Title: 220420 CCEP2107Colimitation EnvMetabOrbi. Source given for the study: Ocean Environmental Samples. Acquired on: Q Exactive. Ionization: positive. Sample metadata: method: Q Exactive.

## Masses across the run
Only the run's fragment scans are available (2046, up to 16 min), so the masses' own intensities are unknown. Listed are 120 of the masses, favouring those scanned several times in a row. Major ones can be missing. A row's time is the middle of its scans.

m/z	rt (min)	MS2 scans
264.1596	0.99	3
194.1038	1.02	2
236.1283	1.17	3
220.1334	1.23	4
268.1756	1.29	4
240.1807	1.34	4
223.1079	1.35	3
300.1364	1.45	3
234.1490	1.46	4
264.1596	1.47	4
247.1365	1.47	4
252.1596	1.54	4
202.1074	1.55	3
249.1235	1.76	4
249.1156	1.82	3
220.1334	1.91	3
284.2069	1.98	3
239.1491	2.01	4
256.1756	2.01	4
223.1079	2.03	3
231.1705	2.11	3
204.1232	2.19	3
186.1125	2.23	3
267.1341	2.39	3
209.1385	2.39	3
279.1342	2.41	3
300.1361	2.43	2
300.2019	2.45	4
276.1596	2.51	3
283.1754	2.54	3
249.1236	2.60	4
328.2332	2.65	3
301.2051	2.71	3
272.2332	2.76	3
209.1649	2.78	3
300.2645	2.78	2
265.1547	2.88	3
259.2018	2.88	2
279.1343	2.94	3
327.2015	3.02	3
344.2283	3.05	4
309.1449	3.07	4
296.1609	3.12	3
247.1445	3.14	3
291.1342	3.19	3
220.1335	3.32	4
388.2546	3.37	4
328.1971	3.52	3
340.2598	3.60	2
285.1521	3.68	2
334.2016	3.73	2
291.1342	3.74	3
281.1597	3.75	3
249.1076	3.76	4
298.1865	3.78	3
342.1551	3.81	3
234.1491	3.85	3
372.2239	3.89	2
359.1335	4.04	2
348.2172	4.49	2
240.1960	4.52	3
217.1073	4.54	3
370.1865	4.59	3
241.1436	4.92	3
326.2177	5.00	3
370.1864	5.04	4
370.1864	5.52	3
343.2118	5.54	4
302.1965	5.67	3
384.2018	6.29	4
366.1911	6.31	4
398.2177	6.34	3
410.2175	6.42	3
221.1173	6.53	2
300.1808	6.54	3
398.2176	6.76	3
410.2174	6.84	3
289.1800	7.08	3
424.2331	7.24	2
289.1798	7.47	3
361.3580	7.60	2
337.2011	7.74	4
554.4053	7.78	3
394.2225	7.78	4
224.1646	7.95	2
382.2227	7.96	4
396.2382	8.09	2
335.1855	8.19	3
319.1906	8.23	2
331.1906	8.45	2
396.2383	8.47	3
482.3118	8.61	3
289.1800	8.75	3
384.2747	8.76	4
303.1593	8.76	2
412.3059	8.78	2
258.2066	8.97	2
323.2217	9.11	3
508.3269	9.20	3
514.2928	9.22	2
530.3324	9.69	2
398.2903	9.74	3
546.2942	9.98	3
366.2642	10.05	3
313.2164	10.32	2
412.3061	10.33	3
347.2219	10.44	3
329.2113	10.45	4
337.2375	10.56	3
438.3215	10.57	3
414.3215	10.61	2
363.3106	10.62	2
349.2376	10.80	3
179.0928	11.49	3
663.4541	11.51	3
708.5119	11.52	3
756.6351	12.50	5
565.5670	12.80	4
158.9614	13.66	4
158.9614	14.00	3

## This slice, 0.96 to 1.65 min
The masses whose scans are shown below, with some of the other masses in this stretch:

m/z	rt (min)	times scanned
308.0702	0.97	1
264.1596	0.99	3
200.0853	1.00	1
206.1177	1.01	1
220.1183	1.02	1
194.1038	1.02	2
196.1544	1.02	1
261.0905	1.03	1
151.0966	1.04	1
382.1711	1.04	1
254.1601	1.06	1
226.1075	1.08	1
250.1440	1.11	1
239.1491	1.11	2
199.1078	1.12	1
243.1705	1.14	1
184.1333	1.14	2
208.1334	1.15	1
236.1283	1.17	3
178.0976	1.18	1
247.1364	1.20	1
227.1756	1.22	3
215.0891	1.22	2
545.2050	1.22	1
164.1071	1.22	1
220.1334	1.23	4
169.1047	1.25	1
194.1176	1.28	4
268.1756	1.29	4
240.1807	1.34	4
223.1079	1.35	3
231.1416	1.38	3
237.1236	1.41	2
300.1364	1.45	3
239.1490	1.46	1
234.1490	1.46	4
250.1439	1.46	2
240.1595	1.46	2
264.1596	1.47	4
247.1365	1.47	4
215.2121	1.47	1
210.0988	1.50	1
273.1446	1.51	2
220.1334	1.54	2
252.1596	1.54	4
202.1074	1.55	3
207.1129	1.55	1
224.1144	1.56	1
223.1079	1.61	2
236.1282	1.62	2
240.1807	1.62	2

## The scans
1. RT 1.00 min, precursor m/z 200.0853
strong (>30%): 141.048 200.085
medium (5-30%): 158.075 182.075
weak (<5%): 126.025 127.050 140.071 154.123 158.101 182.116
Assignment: Peaks explained: 182.075 C8H12N3S+, 158.075 C6H12N3S+, 141.048 C6H9N2S+. Likely formula C8H13N3OS ([M+H]+, ion C8H14N3OS+). Estimated probability 0.99.
Candidates for C8H13N3OS [M+H]+, with the chance of each: 10% N-[2-(2-methylsulfanyl-1H-imidazol-5-yl)ethyl]acetamide, CSc1ncc(CCNC(C)=O)[nH]1 | 90% something else

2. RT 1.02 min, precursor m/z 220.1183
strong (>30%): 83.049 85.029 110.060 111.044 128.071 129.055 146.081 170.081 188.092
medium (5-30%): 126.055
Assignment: Fragment formulas: 170.081 C8H12NO3+, 128.071 C6H10NO2+, 111.044 C6H7O2+, 85.029 C4H5O2+. Likely formula C9H17NO5 ([M+H]+, ion C9H18NO5+). Estimated probability 0.97. Likely class: Organooxygen compounds.

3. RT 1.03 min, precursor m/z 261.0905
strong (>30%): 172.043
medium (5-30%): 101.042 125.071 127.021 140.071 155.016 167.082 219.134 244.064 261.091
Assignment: Likely formula C10H16N2O4S ([M+H]+, ion C10H17N2O4S+). Estimated probability 0.85. Likely class: Carboxylic acids and derivatives.

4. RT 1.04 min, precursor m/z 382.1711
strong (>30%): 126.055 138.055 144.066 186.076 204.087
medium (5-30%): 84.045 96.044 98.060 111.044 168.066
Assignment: Likely formula C15H27NO10 ([M+H]+, ion C15H28NO10+). Estimated probability 0.98. Likely class: Organooxygen compounds.

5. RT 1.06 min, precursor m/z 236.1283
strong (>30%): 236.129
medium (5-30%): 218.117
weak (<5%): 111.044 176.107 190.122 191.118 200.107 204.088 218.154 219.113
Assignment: Ion formula C13H18NO3+; adduct and structure open. Estimated probability 0.99.

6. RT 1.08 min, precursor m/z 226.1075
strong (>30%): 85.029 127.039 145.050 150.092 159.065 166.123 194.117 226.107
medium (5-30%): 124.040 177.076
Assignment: Formula C11H15NO4 ([M+H]+), rings plus double bonds: 5. No structure assigned.

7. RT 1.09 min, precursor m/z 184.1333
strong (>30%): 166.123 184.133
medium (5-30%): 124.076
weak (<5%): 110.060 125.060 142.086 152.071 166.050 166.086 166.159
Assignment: Fragment formulas: 166.123 C10H16NO+, 142.086 C7H12NO2+, 124.076 C7H10NO+. Likely formula C10H17NO2 ([M+H]+, ion C10H18NO2+). Estimated probability 0.87.

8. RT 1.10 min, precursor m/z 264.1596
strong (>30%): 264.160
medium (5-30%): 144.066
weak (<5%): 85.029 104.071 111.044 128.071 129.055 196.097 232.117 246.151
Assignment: Fragment formulas: 144.066 C6H10NO3+, 111.044 C6H7O2+, 104.071 C4H10NO2+. Ion formula C15H22NO3+; adduct and structure open. Estimated probability 0.95.

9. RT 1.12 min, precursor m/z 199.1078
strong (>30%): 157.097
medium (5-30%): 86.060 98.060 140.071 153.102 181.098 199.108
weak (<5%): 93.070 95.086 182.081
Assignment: Assigned ions: 181.098 C9H13N2O2+, 157.097 C7H13N2O2+, 153.102 C8H13N2O+, 140.071 C7H10NO2+, 98.060 C5H8NO+, 86.060 C4H8NO+. Ion formula C9H15N2O3+; adduct and structure open. Estimated probability 1.00.

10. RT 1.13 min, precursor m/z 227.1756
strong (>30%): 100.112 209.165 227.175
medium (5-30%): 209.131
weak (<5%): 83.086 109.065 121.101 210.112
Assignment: Ion formula C12H23N2O2+; adduct and structure open. Estimated probability 1.00.

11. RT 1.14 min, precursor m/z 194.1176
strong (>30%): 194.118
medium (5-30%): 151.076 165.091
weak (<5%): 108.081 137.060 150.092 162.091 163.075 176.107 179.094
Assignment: Ion formula C11H16NO2+; adduct and structure open. Estimated probability 1.00. Likely class: Tetrahydroisoquinolines.

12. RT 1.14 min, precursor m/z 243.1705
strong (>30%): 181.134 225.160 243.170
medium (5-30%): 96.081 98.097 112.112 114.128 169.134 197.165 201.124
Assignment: Ion formula C12H23N2O3+; adduct and structure open. Estimated probability 0.98.

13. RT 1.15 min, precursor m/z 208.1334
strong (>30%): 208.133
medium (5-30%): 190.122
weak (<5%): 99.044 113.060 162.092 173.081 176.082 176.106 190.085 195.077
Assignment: Ion formula C12H18NO2+; adduct and structure open. Estimated probability 1.00.

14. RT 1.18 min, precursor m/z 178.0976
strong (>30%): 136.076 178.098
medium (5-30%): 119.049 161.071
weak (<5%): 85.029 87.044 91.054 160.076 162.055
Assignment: Ion formula C9H12N3O+; adduct and structure open. Estimated probability 0.99.

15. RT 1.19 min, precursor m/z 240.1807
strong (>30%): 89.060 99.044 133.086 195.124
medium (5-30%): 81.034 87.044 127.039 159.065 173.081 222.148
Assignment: Likely formula C10H22O5 ([M+NH4]+, ion C10H26NO5+). Estimated probability 0.90.

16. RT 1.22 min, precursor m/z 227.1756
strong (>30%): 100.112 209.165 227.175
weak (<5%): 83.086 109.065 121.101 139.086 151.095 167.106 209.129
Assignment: Fragments: 209.165 C12H21N2O+, 100.112 C6H14N+. Ion formula C12H23N2O2+; adduct and structure open. Estimated probability 1.00.

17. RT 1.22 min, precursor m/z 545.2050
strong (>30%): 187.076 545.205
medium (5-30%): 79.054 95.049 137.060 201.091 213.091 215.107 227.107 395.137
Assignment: Low-mass fragments fit 137.060 C8H9O2+, 95.049 C6H7O+, 79.054 C6H7+. Tentative formulas, best first: C25H37O11S+, score 0.75. Top candidate: [M+H]+ of C25H36O11S. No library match.

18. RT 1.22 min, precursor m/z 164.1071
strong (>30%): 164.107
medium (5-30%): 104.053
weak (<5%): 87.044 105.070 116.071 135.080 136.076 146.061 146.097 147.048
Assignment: Losses from the precursor: H2O to 146.097, C2H4 to 136.076. Likely formula C10H13NO ([M+H]+, ion C10H14NO+).

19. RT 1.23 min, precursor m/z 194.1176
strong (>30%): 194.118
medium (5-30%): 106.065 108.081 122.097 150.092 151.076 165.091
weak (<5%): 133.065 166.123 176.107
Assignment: Assigned product ions: 165.091 C10H13O2+, 151.076 C9H11O2+, 150.092 C9H12NO+, 108.081 C7H10N+. Ion formula C11H16NO2+; adduct and structure open. Estimated probability 0.99.

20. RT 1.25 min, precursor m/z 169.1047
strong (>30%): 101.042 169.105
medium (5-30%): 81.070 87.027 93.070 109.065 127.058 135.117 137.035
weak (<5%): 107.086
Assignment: Ion formula C10H17S+; adduct and structure open. Estimated probability 1.00.

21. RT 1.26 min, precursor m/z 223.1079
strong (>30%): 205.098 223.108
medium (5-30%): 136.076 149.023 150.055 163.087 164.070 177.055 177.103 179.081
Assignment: Ion formula C11H15N2O3+; adduct and structure open. Estimated probability 1.00.

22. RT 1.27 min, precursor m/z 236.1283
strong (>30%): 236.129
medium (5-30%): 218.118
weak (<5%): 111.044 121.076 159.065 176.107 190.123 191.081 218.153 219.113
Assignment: Fragment formulas: 218.118 C13H16NO2+, 190.123 C12H16NO+, 176.107 C11H14NO+, 111.044 C6H7O2+. Ion formula C13H18NO3+; adduct and structure open. Estimated probability 0.99.

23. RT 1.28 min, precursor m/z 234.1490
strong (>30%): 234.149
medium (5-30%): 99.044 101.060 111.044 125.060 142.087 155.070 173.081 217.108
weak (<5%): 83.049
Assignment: Best ion formula, uncertain: C14H20NO2+. A better scan would help confirm this. Estimated probability 0.80.

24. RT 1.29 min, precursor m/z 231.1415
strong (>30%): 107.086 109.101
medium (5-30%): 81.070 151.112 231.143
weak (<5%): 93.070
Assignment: Level 4: C12H23O2S+.

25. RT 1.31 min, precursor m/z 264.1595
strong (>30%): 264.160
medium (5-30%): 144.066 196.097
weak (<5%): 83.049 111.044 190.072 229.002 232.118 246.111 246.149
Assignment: Ion formula C15H22NO3+; adduct and structure open. Estimated probability 0.95.

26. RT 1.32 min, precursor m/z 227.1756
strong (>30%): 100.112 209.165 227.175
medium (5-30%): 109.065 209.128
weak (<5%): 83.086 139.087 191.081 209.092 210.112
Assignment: Ion formula C12H23N2O2+; adduct and structure open. Estimated probability 1.00.

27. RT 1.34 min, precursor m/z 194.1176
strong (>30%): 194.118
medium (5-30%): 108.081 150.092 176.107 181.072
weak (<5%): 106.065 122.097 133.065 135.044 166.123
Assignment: Fragment formulas: 176.107 C11H14NO+, 150.092 C9H12NO+. Ion formula C11H16NO2+; adduct and structure open. Estimated probability 1.00.

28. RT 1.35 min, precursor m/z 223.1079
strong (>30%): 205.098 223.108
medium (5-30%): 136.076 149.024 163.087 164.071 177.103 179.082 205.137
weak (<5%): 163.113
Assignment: Ion formula C11H15N2O3+; adduct and structure open. Estimated probability 1.00.

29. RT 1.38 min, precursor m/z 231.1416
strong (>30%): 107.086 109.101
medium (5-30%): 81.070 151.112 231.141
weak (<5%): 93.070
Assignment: Fragments: 151.112 C10H15O+, 109.101 C8H13+, 107.086 C8H11+, 81.070 C6H9+. Formula only (level 4): ion C12H23O2S+; adduct uncertain.

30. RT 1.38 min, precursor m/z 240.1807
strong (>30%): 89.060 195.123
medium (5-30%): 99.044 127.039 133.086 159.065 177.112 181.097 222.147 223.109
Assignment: Fragment formulas: 195.123 C8H19O5+, 177.112 C8H17O4+, 99.044 C5H7O2+, 89.060 C4H9O2+. Likely formula C10H22O5 ([M+NH4]+, ion C10H26NO5+). Estimated probability 0.90.

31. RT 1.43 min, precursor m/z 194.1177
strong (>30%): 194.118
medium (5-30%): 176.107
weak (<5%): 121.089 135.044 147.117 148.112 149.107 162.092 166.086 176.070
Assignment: Ion formula C11H16NO2+; adduct and structure open. Estimated probability 1.00.

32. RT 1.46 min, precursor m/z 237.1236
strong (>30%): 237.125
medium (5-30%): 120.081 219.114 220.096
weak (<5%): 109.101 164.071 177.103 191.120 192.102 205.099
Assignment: Peaks explained: 219.114 C12H15N2O2+, 120.081 C8H10N+. Ion formula C12H17N2O3+; adduct and structure open. Estimated probability 1.00.

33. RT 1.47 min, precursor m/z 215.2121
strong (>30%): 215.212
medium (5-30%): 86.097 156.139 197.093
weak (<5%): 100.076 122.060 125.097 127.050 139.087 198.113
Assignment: Losses from the precursor: C3H9N to 156.139. Likely formula C12H26N2O ([M+H]+, ion C12H27N2O+). Estimated probability 0.84.

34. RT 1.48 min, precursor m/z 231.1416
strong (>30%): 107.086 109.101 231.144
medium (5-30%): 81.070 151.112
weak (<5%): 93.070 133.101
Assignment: Peaks explained: 151.112 C10H15O+, 109.101 C8H13+, 107.086 C8H11+, 93.070 C7H9+, 81.070 C6H9+. Formula only (level 4): ion C12H23O2S+; adduct uncertain.

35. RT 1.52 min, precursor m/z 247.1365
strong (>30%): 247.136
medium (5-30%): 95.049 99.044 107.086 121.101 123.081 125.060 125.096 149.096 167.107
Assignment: Ion formula C12H23O3S+; adduct and structure open. Another ion of the same compound would help confirm this. Estimated probability 0.92.

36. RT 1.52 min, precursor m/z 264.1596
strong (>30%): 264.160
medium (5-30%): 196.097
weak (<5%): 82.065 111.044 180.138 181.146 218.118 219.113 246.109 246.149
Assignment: Ion formula C15H22NO3+; adduct and structure open. Estimated probability 1.00.

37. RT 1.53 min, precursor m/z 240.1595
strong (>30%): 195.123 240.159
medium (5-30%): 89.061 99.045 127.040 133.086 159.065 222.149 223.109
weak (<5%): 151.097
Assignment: Best ion formula, uncertain: C13H22NO3+. A better scan would help confirm this.

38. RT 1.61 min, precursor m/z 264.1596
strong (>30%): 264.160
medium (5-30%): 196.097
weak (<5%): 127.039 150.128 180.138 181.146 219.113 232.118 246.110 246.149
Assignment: Ion formula C15H22NO3+; adduct and structure open. Estimated probability 1.00.

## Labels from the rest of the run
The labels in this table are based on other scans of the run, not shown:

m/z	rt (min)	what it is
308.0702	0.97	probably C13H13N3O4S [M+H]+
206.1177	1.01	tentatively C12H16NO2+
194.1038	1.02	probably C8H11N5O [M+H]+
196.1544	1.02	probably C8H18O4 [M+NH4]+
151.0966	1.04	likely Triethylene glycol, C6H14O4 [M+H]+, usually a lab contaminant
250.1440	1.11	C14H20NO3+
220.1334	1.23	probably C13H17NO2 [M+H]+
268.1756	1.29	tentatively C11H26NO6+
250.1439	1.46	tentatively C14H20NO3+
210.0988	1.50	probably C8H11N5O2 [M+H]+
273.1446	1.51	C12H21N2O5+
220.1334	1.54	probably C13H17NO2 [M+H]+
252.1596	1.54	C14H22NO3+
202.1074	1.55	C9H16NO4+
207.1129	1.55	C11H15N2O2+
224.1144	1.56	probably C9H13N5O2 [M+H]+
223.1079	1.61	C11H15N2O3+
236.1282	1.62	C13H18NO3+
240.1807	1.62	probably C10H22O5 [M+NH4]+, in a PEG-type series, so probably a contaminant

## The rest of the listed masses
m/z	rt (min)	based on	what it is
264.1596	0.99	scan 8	C15H22NO3+
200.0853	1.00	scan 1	probably C8H13N3OS [M+H]+
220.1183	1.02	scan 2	probably C9H17NO5 [M+H]+
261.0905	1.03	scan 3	probably C10H16N2O4S [M+H]+
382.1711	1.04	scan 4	probably C15H27NO10 [M+H]+
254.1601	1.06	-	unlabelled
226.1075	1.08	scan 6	probably C11H15NO4 [M+H]+
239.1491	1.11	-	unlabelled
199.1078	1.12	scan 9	C9H15N2O3+
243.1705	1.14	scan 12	C12H23N2O3+
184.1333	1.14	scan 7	probably C10H17NO2 [M+H]+
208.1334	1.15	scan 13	C12H18NO2+
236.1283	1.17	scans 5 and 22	C13H18NO3+
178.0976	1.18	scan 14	C9H12N3O+
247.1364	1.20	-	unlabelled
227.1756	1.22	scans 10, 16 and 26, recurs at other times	C12H23N2O2+ (perhaps background, or a peak's tail)
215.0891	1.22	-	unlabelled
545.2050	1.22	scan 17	unlabelled
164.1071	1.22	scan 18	probably C10H13NO [M+H]+
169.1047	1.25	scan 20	C10H17S+
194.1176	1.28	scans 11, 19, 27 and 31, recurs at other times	C11H16NO2+ (perhaps background, or a peak's tail)
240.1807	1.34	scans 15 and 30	probably C10H22O5 [M+NH4]+
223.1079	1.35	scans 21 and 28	C11H15N2O3+
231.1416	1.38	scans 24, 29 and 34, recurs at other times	C12H23O2S+ (perhaps background, or a peak's tail)
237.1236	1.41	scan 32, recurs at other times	C12H17N2O3+ (perhaps background, or a peak's tail)
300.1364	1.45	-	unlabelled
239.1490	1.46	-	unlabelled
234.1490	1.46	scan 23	tentatively C14H20NO2+
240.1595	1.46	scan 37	tentatively C13H22NO3+
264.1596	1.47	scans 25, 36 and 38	C15H22NO3+
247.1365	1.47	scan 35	probably C12H23O3S+
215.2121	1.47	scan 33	probably C12H26N2O [M+H]+